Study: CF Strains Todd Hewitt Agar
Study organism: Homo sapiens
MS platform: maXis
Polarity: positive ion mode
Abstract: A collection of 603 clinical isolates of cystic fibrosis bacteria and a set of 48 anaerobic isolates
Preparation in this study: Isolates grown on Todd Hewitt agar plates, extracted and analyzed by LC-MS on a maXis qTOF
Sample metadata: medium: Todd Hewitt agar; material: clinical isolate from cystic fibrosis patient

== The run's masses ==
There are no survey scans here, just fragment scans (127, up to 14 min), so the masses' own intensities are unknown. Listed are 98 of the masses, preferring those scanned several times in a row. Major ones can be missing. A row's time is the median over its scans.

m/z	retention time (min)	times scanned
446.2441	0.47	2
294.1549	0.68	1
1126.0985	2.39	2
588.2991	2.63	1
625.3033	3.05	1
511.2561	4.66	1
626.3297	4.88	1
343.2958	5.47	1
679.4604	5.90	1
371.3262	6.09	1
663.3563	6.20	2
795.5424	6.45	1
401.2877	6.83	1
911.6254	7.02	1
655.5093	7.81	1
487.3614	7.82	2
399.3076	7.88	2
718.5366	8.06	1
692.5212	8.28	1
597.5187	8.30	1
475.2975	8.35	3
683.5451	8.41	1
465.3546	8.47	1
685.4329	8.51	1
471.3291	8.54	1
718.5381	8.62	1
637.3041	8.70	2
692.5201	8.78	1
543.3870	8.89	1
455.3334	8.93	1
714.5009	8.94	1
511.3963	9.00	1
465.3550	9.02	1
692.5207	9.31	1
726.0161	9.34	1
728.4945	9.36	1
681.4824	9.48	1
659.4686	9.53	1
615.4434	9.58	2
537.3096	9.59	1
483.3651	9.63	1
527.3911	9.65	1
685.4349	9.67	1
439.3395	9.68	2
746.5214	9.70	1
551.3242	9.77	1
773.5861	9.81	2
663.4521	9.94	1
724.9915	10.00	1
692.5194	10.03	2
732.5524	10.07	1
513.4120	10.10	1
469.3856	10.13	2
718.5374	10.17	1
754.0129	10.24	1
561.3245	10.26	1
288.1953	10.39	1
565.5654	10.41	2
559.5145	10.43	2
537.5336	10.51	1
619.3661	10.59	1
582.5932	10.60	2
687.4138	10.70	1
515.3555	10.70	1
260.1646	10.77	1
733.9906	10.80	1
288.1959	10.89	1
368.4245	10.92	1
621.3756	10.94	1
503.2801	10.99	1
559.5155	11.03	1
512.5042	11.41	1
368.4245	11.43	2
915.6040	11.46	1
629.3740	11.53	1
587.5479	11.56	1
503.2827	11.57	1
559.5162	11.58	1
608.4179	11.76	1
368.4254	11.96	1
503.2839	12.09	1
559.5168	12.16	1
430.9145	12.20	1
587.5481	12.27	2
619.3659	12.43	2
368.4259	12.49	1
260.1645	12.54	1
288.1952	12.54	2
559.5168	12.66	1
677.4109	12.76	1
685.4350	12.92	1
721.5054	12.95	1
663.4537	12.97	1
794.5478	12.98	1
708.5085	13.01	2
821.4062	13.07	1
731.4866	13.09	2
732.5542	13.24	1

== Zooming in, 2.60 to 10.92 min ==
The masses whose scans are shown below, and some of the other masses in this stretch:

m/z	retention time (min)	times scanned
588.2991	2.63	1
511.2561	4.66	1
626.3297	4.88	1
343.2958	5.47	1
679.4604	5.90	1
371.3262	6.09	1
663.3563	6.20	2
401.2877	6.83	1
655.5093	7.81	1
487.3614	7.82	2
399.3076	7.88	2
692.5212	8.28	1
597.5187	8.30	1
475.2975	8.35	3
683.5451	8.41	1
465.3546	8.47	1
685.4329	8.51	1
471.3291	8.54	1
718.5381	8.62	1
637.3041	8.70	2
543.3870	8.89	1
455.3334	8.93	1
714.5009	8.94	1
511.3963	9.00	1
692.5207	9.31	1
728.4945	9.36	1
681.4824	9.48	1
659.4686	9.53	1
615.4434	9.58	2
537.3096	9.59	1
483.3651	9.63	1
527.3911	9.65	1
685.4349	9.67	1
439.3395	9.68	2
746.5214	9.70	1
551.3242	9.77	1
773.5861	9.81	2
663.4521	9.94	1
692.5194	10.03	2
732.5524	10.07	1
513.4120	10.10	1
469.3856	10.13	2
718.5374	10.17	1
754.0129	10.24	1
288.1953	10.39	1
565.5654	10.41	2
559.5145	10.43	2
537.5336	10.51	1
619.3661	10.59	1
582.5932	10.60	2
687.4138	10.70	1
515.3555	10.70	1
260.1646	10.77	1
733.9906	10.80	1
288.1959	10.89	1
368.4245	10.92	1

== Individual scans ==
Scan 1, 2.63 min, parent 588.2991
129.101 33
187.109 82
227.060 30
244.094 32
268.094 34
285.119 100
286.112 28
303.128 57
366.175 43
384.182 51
Ion C24H42N7O10+, likely [M+H]+ of C24H41N7O10; structure open. This scan alone may not settle the call.
Annotated peaks: m/z 129.101 C6H13N2O+

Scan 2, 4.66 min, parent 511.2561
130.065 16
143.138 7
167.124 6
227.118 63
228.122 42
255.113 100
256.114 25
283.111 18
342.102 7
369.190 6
Ion C27H35N4O6+, likely [M+H]+ of C27H34N4O6; structure open. This scan alone may not settle the call.
Annotated peaks: m/z 130.065 C9H8N+; m/z 227.118 C14H15N2O+; m/z 228.122 C11H18NO4+; m/z 255.113 C15H15N2O2+; m/z 369.190 C20H25N4O3+

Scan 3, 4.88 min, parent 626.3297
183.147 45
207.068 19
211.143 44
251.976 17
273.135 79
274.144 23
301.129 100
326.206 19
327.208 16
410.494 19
Ion C31H44N7O7+, likely [M+H]+ of C31H43N7O7; structure open. This scan alone may not settle the call.
Annotated peaks: m/z 211.143 C11H19N2O2+

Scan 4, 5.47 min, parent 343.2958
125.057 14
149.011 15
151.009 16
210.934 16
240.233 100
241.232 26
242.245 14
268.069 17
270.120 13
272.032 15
Tentative composition C19H39N2O3+. Some main peaks are unassigned, so the spectrum may be mixed.

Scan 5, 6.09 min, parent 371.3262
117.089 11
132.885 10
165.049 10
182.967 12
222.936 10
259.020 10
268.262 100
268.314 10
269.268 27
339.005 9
Tentative composition C21H43N2O3+.
Annotated peaks: m/z 268.262 C17H34NO+

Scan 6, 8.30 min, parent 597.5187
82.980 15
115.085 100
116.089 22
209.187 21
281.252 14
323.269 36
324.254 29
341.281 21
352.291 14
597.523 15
Tentative composition C35H69N2O5+.
Annotated peaks: m/z 115.085 C5H11N2O+; m/z 323.269 C19H35N2O2+; m/z 341.281 C19H37N2O3+; m/z 597.523 precursor
Candidates for C35H68N2O5 [M+H]+, with the chance of each: CCCCCCCCCCCCCCCC(=O)OC(CCCCCC)CCCCCCC(=O)NC(CCCN)C(=O)O (0.29); other (0.71)

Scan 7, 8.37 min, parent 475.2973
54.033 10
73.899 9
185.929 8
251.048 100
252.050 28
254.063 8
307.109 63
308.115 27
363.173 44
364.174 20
Ion C28H44O4P+, likely [M+H]+ of C28H43O4P; structure open.

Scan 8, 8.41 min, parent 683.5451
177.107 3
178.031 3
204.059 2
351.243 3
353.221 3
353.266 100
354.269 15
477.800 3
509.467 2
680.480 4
The ion is C38H76NaO8+. This scan alone may not settle the call.

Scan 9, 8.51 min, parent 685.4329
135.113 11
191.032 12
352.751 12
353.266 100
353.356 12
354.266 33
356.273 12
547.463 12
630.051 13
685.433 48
Tentative composition C42H63NaO4P+. Another ion of the same compound would help confirm this.

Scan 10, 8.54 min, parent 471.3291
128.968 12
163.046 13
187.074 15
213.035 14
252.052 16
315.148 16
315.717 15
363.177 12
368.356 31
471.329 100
No formula scored well. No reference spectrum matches.

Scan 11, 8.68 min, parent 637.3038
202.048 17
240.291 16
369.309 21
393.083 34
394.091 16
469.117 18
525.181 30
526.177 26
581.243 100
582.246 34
Tentative composition C23H46N6NaO13+. This scan alone may not settle the call.

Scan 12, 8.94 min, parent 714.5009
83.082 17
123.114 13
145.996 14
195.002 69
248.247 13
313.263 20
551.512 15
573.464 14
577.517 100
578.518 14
Tentatively the lipid PE 32:0 (C37H74NO8P, [M+Na]+). Another ion of the same compound would help confirm this.
Annotated peaks: m/z 145.996 C2H6NNaO3P+; m/z 195.002 C3H9NaO6P+; m/z 577.517 C35H70NaO4+

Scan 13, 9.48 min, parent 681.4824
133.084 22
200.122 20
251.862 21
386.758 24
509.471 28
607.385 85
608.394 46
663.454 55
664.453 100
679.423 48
Tentative composition C42H67NO4P+. What was isolated is the M+1 isotope of that ion.

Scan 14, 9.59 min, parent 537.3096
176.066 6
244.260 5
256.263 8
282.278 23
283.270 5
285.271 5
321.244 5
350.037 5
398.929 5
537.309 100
Tentative composition C31H47NaO4P+. Another ion of the same compound would help confirm this.

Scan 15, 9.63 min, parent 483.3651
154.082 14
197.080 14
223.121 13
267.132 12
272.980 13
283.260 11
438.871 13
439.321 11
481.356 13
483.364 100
Tentative composition C26H52NaO6+. Another ion of the same compound would help confirm this.

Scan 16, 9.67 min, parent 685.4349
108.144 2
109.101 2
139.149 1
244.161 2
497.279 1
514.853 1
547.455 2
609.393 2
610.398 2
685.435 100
The ion is C42H63NaO4P+. Another ion of the same compound would help confirm this.

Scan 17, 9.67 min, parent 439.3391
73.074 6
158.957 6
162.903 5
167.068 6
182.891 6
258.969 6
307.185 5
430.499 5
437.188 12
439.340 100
Tentative composition C24H48NaO5+. Another ion of the same compound would help confirm this.

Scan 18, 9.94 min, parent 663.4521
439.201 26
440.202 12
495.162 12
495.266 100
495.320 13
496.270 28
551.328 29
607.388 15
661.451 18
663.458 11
Ion C42H64O4P+, likely [M+H]+ of C42H63O4P; structure open.
Annotated peaks: m/z 439.201 C26H32O4P+; m/z 495.266 C30H40O4P+; m/z 551.328 C34H48O4P+; m/z 607.388 C38H56O4P+; m/z 663.458 precursor
Candidates for C42H63O4P [M+H]+, with the chance of each: Tris(2,4-di-tert-butylphenyl)phosphate, CC(C)(C)c1ccc(OP(=O)(Oc2ccc(C(C)(C)C)cc2C(C)(C)C)Oc2ccc(C(C)(C)C)cc2C(C)(C)C)c(C(C)(C)C)c1 (0.20); tris(2,6-ditert-butylphenyl) phosphate, CC(C)(C)c1cccc(C(C)(C)C)c1OP(=O)(Oc1c(C(C)(C)C)cccc1C(C)(C)C)Oc1c(C(C)(C)C)cccc1C(C)(C)C (0.06); tris(2,3-ditert-butylphenyl) phosphate, CC(C)(C)c1cccc(OP(=O)(Oc2cccc(C(C)(C)C)c2C(C)(C)C)Oc2cccc(C(C)(C)C)c2C(C)(C)C)c1C(C)(C)C (0.06); other (0.68)

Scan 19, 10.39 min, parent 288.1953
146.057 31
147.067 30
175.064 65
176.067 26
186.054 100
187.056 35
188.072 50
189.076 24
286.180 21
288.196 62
The ion is C18H26NO2+. This scan alone may not settle the call.

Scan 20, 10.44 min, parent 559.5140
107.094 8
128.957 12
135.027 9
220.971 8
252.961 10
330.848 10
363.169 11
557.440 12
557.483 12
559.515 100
Tentative composition C34H68N2NaO2+. Another ion of the same compound would help confirm this.

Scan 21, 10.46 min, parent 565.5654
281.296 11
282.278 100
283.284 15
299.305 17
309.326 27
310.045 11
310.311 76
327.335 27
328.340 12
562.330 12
[M+H]+ of C36H72N2O2; a weak lead is N-[2-(hexadecanoylamino)ethyl]octadecanamide, CCCCCCCCCCCCCCCCCC(=O)NCCNC(=O)CCCCCCCCCCCCCCC or something close to it.
Annotated peaks: m/z 281.296 C18H37N2+; m/z 282.278 C18H36NO+; m/z 299.305 C18H39N2O+; m/z 309.326 C20H41N2+; m/z 310.311 C20H40NO+; m/z 327.335 C20H43N2O+

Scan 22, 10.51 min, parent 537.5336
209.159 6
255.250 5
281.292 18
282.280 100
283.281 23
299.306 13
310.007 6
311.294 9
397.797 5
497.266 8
Ion C34H69N2O2+, likely [M+H]+ of C34H68N2O2; structure open. This scan alone may not settle the call.
Annotated peaks: m/z 281.292 C18H37N2+; m/z 282.280 C18H36NO+; m/z 299.306 C18H39N2O+; m/z 311.294 C20H39O2+
Candidates for C34H68N2O2 [M+H]+, with the chance of each: N-[2-(hexadecanoylamino)ethyl]hexadecanamide, CCCCCCCCCCCCCCCC(=O)NCCNC(=O)CCCCCCCCCCCCCCC (0.15); other (0.85)

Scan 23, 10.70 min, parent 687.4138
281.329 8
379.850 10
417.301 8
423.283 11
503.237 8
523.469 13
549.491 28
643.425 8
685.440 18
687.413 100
Precursor loses CO2 to 643.425. No formula scored well. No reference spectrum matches.

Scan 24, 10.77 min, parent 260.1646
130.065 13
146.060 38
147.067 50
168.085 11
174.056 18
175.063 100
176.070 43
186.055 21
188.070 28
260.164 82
[M+H]+ of C16H21NO2; a weak lead is 2-heptyl-3-hydroxy-4(1H)-Quinolone, CCCCCCCc1nc2ccccc2c(O)c1O or something close to it.
Annotated peaks: m/z 130.065 C9H8N+; m/z 146.060 C9H8NO+; m/z 174.056 C10H8NO2+; m/z 176.070 C10H10NO2+; m/z 188.070 C11H10NO2+; m/z 260.164 precursor
Candidates for C16H21NO2 [M+H]+, with the chance of each: 2-heptyl-3-hydroxy-4(1H)-Quinolone, CCCCCCCc1nc2ccccc2c(O)c1O (0.43); other (0.57)

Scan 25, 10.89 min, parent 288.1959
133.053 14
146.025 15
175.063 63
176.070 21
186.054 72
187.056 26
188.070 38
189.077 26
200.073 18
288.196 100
The ion is C18H26NO2+.

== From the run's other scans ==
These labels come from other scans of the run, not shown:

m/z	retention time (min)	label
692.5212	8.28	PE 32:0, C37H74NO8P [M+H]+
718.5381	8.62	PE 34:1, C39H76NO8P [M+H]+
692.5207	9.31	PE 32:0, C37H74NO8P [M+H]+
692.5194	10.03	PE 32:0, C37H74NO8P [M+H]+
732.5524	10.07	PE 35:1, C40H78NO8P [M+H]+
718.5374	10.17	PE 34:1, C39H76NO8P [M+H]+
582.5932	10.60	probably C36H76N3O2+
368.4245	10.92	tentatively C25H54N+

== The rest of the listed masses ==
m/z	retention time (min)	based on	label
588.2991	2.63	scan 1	probably C24H41N7O10 [M+H]+
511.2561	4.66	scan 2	probably C27H34N4O6 [M+H]+
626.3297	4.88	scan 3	probably C31H43N7O7 [M+H]+
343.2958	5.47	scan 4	tentatively C19H39N2O3+ (the spectrum may be mixed)
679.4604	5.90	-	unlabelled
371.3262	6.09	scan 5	tentatively C21H43N2O3+
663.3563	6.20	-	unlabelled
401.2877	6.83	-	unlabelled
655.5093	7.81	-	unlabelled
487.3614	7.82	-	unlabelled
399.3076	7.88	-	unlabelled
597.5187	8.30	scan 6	tentatively C35H69N2O5+
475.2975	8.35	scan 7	probably C28H43O4P [M+H]+
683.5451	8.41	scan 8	probably C38H76NaO8+
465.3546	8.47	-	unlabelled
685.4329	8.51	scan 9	tentatively C42H63NaO4P+
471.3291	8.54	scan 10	unlabelled
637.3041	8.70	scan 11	tentatively C23H46N6NaO13+
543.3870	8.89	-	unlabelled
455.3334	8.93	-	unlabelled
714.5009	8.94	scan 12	tentatively PE 32:0, C37H74NO8P [M+Na]+
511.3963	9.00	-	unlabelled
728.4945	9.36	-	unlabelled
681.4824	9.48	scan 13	perhaps an isotope peak of C42H67NO4P+
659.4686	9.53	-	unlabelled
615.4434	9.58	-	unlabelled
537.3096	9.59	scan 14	tentatively C31H47NaO4P+
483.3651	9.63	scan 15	tentatively C26H52NaO6+
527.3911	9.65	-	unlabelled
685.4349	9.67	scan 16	probably C42H63NaO4P+
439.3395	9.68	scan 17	tentatively C24H48NaO5+
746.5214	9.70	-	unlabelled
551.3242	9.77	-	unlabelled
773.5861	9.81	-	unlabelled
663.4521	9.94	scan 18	probably C42H63O4P [M+H]+
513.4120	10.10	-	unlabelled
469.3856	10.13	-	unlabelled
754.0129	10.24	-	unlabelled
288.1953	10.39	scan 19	probably C18H26NO2+
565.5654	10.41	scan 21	tentatively N-[2-(hexadecanoylamino)ethyl]octadecanamide or an isomer, C36H72N2O2 [M+H]+, usually a lab contaminant
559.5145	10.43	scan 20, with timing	probably [M+Na]+ of the molecule that gives 537.5336 (C34H68N2O2)
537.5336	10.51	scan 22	probably C34H68N2O2 [M+H]+
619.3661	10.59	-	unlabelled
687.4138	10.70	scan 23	unlabelled
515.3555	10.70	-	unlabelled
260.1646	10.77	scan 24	tentatively 2-heptyl-3-hydroxy-4(1H)-Quinolone or an isomer, C16H21NO2 [M+H]+
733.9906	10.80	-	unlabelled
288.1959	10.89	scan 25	probably C18H26NO2+

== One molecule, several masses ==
- At 10.51 min, 2 masses probably come from one molecule, C34H68N2O2: 537.5336 [M+H]+ and 559.5145 [M+Na]+.